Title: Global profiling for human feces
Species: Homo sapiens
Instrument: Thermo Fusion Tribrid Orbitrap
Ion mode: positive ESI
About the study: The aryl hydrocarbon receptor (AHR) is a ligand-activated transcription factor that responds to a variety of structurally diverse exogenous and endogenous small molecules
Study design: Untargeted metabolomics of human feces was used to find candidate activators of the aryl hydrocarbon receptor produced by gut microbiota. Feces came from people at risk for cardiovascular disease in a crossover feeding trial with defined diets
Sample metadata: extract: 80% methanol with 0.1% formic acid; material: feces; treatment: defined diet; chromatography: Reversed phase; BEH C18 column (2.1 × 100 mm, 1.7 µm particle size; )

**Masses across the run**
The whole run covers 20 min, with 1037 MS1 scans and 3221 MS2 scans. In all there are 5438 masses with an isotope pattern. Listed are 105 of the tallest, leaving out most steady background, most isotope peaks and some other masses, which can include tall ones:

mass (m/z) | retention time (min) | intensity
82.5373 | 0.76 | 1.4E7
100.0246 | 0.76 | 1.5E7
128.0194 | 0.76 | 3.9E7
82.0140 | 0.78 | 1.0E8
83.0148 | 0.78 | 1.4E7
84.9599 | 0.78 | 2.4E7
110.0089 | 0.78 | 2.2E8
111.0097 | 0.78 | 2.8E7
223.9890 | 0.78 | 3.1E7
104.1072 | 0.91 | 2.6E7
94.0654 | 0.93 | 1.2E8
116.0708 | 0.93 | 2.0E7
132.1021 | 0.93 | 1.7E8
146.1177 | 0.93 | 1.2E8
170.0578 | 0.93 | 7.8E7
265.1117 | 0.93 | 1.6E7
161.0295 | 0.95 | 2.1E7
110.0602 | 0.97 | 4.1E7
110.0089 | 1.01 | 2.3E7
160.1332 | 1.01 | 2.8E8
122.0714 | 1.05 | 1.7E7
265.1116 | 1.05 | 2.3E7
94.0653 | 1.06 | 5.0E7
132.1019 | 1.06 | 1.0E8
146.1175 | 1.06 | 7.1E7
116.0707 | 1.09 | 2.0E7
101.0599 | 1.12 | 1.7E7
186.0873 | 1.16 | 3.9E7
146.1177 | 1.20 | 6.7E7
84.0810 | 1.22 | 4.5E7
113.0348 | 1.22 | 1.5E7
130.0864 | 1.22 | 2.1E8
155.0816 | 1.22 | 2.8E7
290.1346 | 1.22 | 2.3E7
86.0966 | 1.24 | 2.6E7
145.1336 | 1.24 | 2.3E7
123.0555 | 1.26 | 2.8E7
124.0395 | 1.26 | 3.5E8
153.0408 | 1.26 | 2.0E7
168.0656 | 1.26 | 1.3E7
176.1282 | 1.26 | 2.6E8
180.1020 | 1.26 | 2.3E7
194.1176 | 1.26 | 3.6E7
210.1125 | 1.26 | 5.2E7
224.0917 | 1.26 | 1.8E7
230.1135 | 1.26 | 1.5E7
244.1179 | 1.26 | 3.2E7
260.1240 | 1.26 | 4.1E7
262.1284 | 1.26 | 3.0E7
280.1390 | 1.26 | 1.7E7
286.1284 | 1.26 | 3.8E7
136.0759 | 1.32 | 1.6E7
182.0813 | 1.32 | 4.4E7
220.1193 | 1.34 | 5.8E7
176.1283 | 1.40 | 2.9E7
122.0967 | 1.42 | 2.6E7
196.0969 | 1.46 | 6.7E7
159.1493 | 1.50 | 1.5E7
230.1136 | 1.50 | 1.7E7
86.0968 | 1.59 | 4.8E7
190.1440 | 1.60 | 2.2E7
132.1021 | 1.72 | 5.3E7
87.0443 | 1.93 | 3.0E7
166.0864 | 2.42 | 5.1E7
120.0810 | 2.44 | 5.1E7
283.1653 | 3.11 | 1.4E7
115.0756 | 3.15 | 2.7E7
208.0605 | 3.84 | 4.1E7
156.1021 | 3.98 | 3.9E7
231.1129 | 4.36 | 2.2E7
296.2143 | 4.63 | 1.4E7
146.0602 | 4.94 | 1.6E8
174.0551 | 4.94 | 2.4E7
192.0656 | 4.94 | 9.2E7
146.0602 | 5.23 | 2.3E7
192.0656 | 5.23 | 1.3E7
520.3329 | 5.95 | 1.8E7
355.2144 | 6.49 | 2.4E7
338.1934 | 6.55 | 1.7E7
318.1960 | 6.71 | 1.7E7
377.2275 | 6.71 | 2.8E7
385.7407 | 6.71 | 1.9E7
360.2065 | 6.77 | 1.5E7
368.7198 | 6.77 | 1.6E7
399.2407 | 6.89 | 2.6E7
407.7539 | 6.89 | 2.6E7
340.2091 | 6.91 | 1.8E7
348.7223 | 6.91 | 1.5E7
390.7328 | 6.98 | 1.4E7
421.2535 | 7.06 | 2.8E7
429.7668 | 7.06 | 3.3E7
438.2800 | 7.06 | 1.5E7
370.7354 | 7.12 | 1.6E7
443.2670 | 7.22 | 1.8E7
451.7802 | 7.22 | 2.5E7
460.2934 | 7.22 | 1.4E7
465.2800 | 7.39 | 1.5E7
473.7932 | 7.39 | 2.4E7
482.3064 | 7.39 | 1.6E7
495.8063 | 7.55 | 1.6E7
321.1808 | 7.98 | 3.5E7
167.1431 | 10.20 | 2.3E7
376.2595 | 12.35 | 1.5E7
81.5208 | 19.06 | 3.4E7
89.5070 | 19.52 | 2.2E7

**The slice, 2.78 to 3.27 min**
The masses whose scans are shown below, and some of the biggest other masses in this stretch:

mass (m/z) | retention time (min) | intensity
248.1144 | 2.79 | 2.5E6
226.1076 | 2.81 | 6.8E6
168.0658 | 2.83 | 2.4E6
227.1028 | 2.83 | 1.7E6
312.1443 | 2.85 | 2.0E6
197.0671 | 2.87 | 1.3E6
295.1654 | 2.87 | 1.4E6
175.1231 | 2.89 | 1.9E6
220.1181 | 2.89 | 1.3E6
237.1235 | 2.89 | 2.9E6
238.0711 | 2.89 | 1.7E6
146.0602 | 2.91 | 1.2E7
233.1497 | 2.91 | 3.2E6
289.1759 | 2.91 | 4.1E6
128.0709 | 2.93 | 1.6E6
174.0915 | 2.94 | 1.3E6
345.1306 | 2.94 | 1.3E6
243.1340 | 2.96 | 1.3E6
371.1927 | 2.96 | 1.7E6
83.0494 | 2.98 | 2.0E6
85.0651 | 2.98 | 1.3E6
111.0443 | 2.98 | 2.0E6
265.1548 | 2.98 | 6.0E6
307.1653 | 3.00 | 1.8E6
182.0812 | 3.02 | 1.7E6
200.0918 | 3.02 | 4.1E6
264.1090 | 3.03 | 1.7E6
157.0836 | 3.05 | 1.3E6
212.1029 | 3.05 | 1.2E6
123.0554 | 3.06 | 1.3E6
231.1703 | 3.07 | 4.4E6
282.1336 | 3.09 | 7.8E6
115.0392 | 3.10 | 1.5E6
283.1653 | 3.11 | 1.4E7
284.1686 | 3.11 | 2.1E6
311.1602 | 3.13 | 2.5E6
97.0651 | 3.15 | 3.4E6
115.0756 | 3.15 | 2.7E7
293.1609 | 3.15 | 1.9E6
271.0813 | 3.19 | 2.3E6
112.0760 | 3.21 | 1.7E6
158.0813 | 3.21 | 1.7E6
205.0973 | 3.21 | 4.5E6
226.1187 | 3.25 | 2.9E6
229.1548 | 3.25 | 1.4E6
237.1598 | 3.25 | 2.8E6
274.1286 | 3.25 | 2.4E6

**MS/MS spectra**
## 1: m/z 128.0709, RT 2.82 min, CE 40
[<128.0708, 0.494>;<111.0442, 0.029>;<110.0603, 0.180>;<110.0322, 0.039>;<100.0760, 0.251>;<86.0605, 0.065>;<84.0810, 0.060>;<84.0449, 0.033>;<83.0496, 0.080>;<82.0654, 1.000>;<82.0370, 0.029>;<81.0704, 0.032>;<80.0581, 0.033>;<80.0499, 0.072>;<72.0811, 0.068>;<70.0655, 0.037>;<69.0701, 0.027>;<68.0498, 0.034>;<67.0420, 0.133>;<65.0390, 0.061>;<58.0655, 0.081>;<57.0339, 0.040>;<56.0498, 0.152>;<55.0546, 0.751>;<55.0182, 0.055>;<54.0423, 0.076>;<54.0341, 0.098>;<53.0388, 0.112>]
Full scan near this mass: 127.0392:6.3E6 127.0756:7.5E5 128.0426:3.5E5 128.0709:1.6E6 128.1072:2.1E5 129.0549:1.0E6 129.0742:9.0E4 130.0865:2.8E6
Peaks explained: 110.0603 C6H8NO+, 100.0760 C5H10NO+, 82.0654 C5H8N+, 56.0498 C3H6N+, 55.0546 C4H7+, 53.0388 C4H5+. The ion is C6H10NO2+.

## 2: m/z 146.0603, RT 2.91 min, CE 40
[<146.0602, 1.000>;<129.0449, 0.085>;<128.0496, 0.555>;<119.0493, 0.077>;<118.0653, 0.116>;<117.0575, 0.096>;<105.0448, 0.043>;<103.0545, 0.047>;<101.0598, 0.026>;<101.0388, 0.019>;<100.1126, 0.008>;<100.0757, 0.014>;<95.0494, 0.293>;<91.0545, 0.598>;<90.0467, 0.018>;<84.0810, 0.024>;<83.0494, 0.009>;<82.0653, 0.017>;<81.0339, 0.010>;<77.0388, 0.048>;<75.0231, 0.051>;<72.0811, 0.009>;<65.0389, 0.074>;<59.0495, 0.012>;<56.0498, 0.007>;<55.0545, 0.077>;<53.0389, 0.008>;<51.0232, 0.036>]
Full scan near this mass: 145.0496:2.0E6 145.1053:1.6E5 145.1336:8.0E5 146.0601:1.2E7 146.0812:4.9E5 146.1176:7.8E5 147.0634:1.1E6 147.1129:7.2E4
The ion is C9H8NO+. Class: Isoquinolines and derivatives.

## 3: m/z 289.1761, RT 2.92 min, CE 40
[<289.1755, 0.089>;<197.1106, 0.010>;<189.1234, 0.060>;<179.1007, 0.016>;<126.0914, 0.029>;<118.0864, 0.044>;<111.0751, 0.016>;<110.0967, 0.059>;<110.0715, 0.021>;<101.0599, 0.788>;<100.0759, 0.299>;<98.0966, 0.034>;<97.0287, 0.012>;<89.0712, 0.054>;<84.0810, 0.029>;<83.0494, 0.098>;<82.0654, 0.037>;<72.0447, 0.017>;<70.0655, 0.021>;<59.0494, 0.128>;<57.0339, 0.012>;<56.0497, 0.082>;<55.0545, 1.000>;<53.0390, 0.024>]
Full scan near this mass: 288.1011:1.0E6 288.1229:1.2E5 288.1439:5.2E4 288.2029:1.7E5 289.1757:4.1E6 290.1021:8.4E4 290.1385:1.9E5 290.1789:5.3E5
Fragments: 101.0599 C5H9O2+, 55.0545 C4H7+. The ion is C13H25N2O5+.

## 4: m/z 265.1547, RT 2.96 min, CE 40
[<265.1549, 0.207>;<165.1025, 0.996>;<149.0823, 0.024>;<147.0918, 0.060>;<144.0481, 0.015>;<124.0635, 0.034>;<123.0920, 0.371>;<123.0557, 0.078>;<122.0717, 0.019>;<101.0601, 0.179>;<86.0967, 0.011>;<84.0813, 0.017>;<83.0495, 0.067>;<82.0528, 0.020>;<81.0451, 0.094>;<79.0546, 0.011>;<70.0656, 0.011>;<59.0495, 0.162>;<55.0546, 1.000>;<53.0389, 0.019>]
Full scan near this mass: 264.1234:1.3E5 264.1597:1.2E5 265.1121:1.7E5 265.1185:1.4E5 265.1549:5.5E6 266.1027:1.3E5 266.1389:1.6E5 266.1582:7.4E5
The ion is C14H21N2O3+.

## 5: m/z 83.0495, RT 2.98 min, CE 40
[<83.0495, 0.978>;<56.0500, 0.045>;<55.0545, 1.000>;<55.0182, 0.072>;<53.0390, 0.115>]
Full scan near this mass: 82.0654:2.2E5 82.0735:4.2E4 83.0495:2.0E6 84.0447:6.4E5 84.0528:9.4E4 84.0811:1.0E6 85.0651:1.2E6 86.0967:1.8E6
Peaks explained: 55.0545 C4H7+, 55.0182 C3H3O+, 53.0390 C4H5+. The ion is C5H7O+.

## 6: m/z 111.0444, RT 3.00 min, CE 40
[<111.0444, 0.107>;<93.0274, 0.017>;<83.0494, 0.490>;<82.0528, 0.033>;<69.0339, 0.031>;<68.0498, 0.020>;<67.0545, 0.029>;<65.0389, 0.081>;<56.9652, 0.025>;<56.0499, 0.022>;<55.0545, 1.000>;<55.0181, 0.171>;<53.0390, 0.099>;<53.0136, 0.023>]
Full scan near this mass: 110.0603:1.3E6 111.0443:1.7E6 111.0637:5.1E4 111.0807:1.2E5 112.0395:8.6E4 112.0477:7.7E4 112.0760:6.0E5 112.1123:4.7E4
Likely formula C6H6O2 ([M+H]+, ion C6H7O2+).
Possible structures for C6H6O2 [M+H]+ (probability):
2-Furanacetaldehyde, O=CCc1ccco1 (0.39)
Hydroquinone, Oc1ccc(O)cc1 (0.05)
Resorcinol, Oc1cccc(O)c1 (0.04)
2-(furan-3-yl)acetaldehyde, O=CCc1ccoc1 (0.03)
other (0.49)

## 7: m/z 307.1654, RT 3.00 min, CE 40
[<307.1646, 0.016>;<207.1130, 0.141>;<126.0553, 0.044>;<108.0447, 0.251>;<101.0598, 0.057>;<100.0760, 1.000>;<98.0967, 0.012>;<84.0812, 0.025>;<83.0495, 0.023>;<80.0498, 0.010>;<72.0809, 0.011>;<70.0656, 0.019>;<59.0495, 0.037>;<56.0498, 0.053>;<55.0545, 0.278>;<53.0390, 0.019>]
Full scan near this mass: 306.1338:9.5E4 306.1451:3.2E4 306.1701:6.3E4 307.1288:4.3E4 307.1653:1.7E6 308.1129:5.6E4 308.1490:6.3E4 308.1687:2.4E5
Best ion formula, uncertain: C16H23N2O4+. The call may need more than this one scan.

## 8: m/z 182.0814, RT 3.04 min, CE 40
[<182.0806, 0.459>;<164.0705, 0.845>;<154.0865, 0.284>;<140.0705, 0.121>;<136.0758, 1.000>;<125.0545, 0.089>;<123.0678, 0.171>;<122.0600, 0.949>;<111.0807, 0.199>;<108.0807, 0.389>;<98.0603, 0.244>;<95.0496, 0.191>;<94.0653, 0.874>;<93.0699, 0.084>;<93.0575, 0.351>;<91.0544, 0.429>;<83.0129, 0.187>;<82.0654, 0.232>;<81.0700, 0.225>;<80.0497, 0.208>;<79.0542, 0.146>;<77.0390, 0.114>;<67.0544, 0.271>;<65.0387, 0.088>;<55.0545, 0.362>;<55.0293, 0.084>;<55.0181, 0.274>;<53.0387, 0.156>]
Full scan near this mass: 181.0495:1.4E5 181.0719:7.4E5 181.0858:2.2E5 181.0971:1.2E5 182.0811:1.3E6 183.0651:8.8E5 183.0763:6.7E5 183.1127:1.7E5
Peaks explained: 164.0705 C9H10NO2+, 136.0758 C8H10NO+, 122.0600 C7H8NO+, 108.0807 C7H10N+, 94.0653 C6H8N+, 91.0544 C7H7+. The ion is C9H12NO3+.

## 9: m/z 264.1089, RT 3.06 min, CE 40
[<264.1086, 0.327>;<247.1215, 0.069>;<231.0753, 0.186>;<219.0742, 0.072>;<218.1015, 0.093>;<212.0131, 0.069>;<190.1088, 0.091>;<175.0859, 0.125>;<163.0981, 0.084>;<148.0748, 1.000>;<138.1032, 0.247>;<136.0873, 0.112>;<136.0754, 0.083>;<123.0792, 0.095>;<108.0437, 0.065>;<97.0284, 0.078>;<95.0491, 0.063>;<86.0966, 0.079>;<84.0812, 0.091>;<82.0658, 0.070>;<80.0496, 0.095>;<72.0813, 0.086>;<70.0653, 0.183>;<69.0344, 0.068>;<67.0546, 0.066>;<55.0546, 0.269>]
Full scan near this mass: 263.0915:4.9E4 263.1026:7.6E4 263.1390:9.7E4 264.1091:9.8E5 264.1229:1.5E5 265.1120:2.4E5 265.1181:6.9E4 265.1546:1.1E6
Formula: undetermined. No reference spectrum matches.

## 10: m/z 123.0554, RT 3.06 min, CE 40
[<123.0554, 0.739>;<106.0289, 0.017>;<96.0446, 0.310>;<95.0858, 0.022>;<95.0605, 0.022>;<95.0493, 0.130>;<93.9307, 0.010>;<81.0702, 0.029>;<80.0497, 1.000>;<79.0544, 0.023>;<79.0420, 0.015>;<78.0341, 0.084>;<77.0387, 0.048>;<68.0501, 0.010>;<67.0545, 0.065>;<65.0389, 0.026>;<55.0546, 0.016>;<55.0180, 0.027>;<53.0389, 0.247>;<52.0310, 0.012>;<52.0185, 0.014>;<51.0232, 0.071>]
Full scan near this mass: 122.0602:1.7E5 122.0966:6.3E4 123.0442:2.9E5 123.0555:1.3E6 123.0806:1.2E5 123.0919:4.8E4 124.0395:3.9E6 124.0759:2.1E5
Neutral losses: CHN (hydrogen cyanide) to 96.0446, CHNO (isocyanic acid) to 80.0497, CH3NO (formamide (or NH3 + CO)) to 78.0341. [M+H]+, C6H6N2O, NC(=O)c1cccnc1, Nicotinamide [level 2]. Belongs to Organoheterocyclic compounds > Pyridines and derivatives.

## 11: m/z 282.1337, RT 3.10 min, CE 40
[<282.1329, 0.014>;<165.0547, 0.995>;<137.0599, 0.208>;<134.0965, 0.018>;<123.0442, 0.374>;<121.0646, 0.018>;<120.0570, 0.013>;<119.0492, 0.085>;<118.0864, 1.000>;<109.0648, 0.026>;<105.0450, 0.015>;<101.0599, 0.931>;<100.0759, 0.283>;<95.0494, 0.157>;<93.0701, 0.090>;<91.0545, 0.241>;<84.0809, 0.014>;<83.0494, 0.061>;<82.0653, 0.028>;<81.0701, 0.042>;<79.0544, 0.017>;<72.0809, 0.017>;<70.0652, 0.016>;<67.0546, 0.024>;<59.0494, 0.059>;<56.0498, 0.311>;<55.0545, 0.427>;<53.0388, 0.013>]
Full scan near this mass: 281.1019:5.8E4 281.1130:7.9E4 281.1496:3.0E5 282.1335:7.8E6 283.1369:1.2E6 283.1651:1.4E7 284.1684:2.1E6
Best ion formula, uncertain: C14H20NO5+.

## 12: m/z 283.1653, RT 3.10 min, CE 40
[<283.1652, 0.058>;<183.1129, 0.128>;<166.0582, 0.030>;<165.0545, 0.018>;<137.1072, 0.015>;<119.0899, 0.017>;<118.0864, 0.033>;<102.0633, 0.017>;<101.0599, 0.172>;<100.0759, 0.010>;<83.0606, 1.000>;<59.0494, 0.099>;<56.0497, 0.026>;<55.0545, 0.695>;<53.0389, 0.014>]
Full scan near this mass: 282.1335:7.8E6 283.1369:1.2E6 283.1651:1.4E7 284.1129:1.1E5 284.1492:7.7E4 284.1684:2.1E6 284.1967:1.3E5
Fragment formulas: 101.0599 C5H9O2+, 83.0606 C4H7N2+, 55.0545 C4H7+. Formula C14H22N2O4 ([M+H]+), rings plus double bonds: 5. No structure assigned.

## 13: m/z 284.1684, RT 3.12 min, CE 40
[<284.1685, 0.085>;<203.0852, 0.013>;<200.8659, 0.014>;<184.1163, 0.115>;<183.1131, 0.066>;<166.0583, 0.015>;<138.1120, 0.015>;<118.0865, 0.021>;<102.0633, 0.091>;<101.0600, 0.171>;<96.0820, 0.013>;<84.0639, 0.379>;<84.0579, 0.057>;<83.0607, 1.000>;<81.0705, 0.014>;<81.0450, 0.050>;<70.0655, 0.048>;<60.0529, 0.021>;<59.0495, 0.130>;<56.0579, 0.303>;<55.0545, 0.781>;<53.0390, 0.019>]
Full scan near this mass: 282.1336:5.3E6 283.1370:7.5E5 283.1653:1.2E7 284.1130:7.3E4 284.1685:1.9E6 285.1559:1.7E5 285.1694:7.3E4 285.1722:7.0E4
Formula: undetermined. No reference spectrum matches.

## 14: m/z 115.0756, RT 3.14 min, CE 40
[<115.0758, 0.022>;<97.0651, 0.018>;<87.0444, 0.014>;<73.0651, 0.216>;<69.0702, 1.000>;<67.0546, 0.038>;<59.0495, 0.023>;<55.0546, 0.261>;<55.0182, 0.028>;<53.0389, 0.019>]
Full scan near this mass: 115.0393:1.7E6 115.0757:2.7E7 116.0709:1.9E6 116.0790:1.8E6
Fragments: 73.0651 C4H9O+, 69.0702 C5H9+, 55.0546 C4H7+. Likely formula C6H10O2 ([M+H]+, ion C6H11O2+). Class: Lactones.

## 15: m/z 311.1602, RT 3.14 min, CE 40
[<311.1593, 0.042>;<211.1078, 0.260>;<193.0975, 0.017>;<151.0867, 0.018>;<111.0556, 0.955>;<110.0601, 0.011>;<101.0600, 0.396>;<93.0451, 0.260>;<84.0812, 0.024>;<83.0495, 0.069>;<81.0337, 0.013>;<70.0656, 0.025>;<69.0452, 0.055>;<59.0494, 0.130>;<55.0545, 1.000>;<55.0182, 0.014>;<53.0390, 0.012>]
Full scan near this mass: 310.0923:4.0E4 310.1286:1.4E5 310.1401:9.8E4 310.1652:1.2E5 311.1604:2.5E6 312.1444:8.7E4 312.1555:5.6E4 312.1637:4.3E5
Formula only (level 4): C15H22N2O5, [M+H]+.

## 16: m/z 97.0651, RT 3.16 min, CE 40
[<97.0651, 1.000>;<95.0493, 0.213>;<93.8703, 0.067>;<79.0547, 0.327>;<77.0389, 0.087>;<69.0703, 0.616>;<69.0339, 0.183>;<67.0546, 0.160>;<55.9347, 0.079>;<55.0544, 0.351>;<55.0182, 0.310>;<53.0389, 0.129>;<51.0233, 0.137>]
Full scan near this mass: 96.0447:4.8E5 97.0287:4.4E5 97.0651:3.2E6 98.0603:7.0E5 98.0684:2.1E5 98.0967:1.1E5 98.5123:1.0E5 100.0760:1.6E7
Elutes with scan 14, and together they fit one molecule, C6H10O2, as [M+H]+ there and [M+H-H2O]+ here. The ion is then C6H9O+.
Possible structures (probability):
2-cyclohexen-1-one, O=C1C=CCCC1 as [M+H]+ (0.07)
5-hexenoic acid, C=CCCCC(=O)O as [M+H-H2O]+ (0.03)
other (0.90)

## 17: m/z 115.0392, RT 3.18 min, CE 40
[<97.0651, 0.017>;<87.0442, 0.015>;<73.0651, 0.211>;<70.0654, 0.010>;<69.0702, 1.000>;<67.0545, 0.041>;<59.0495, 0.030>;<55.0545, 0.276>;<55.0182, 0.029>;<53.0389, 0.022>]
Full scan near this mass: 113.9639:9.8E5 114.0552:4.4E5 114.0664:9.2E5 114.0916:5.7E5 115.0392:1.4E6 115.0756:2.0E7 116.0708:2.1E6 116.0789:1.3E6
The ion is C5H7O3+. A better scan would help confirm this. Some main peaks are unassigned, so the spectrum may be mixed. The spectrum may be mixed.

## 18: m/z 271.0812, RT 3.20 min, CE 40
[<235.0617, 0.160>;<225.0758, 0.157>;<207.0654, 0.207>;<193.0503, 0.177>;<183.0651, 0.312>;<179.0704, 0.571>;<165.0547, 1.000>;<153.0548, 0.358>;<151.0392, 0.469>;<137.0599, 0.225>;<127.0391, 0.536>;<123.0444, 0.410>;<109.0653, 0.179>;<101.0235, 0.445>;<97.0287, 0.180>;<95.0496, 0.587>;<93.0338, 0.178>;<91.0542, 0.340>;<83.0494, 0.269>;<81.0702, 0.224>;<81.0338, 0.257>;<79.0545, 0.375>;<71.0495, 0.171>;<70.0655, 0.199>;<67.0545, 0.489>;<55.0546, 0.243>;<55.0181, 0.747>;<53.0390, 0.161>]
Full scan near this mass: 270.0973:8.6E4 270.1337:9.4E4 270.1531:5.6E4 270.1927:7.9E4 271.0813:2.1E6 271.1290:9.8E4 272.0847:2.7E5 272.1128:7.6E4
Ion C12H15O7+; neutral C12H14O7, RDBE 6; structure open.

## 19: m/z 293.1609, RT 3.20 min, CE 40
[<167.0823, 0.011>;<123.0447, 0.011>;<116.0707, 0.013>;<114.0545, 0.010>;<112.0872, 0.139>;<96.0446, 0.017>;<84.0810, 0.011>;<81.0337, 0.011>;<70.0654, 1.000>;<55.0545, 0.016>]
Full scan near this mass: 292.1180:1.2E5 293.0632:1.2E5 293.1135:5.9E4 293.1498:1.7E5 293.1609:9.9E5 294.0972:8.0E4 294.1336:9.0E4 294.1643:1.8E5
Best ion formula, uncertain: C14H21N4O3+.

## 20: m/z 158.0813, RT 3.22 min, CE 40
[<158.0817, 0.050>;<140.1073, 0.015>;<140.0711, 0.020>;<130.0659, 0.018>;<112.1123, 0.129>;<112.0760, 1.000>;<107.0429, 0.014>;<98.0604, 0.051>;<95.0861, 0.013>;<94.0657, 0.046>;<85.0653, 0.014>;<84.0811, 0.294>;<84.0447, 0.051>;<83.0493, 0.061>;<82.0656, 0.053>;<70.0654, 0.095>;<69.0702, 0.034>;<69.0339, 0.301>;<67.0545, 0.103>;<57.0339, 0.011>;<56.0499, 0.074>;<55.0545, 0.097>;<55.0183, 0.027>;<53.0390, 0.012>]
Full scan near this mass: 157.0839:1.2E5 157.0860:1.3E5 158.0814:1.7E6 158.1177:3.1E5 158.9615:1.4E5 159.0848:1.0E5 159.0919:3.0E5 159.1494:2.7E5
Likely formula C7H11NO3 ([M+H]+, ion C7H12NO3+).
Possible structures for C7H11NO3 [M+H]+ (probability):
N-acetylproline, CC(=O)N1CCCC1C(=O)O (0.15)
1-(2-oxoethyl)pyrrolidine-2-carboxylic acid, O=CCN1CCCC1C(=O)O (0.07)
other (0.78)

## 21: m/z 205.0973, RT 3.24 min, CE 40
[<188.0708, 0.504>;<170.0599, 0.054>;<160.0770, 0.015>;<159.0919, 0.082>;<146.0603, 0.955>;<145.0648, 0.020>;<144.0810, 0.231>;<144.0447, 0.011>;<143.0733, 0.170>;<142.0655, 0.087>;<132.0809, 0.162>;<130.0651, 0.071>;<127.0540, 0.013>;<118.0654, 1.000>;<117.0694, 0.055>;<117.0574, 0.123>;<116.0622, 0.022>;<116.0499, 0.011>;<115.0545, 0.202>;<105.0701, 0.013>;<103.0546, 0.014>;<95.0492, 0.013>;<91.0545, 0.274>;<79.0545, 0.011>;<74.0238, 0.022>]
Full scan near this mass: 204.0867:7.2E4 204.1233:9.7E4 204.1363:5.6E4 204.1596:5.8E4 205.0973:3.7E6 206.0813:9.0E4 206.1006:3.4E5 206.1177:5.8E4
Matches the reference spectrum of Tryptophan. Formula C11H12N2O2, ion [M+H]+, structure NC(Cc1c[nH]c2ccccc12)C(=O)O.

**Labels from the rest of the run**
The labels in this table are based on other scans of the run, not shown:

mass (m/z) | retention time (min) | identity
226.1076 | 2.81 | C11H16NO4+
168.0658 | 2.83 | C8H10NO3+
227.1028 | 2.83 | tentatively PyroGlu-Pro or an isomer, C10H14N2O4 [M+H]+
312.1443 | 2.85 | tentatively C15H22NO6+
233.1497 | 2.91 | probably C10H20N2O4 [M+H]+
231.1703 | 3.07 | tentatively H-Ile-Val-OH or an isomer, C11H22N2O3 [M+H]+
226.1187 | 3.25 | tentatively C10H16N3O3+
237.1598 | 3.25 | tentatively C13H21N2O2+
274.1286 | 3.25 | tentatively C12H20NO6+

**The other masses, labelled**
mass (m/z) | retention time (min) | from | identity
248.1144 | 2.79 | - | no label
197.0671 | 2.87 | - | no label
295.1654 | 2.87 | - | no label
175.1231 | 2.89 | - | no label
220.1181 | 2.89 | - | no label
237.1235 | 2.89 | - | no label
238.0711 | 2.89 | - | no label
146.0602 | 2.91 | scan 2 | C9H8NO+
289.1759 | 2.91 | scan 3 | C13H25N2O5+
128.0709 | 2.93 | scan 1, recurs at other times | C6H10NO2+ (perhaps background, or a peak's tail)
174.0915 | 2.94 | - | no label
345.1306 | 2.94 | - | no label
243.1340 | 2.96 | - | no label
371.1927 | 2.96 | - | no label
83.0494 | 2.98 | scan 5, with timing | C5H7O+, probably an in-source fragment of the molecule that gives 111.0443 (C6H6O2)
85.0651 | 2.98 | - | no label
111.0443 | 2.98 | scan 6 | probably C6H6O2 [M+H]+
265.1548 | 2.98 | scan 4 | C14H21N2O3+
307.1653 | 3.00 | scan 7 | tentatively C16H23N2O4+
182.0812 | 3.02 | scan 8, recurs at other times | C9H12NO3+ (perhaps background, or a peak's tail)
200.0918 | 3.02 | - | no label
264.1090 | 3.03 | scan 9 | no label
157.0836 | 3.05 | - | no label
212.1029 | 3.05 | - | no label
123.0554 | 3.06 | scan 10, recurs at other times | putatively Nicotinamide, C6H6N2O [M+H]+ (perhaps background, or a peak's tail)
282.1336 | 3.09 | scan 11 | tentatively C14H20NO5+
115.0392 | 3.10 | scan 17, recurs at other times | probably C5H7O3+ (the spectrum may be mixed) (perhaps background, or a peak's tail)
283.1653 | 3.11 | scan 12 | probably C14H22N2O4 [M+H]+
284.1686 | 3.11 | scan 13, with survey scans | probably an isotope peak of 283.1653
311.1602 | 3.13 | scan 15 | probably C15H22N2O5 [M+H]+
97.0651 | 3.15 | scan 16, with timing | probably [M+H-H2O]+ of the molecule that gives 115.0756 (C6H10O2)
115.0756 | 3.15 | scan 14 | probably C6H10O2 [M+H]+
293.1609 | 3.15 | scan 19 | tentatively C14H21N4O3+
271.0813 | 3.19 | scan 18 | C12H15O7+
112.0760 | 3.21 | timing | probably an in-source fragment of the molecule that gives 158.0813 (C7H11NO3)
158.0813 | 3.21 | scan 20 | probably C7H11NO3 [M+H]+
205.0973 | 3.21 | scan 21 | putatively Tryptophan, C11H12N2O2 [M+H]+
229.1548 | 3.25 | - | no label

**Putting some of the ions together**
- At 2.98 min, 2 masses probably come from one molecule, C6H6O2: 111.0443 [M+H]+ and 83.0494 fragment.
- At 3.15 min, 2 masses probably come from one molecule, C6H10O2: 115.0756 [M+H]+ and 97.0651 [M+H-H2O]+.
- At 3.21 min, 2 masses probably come from one molecule, C7H11NO3: 158.0813 [M+H]+ and 112.0760 fragment.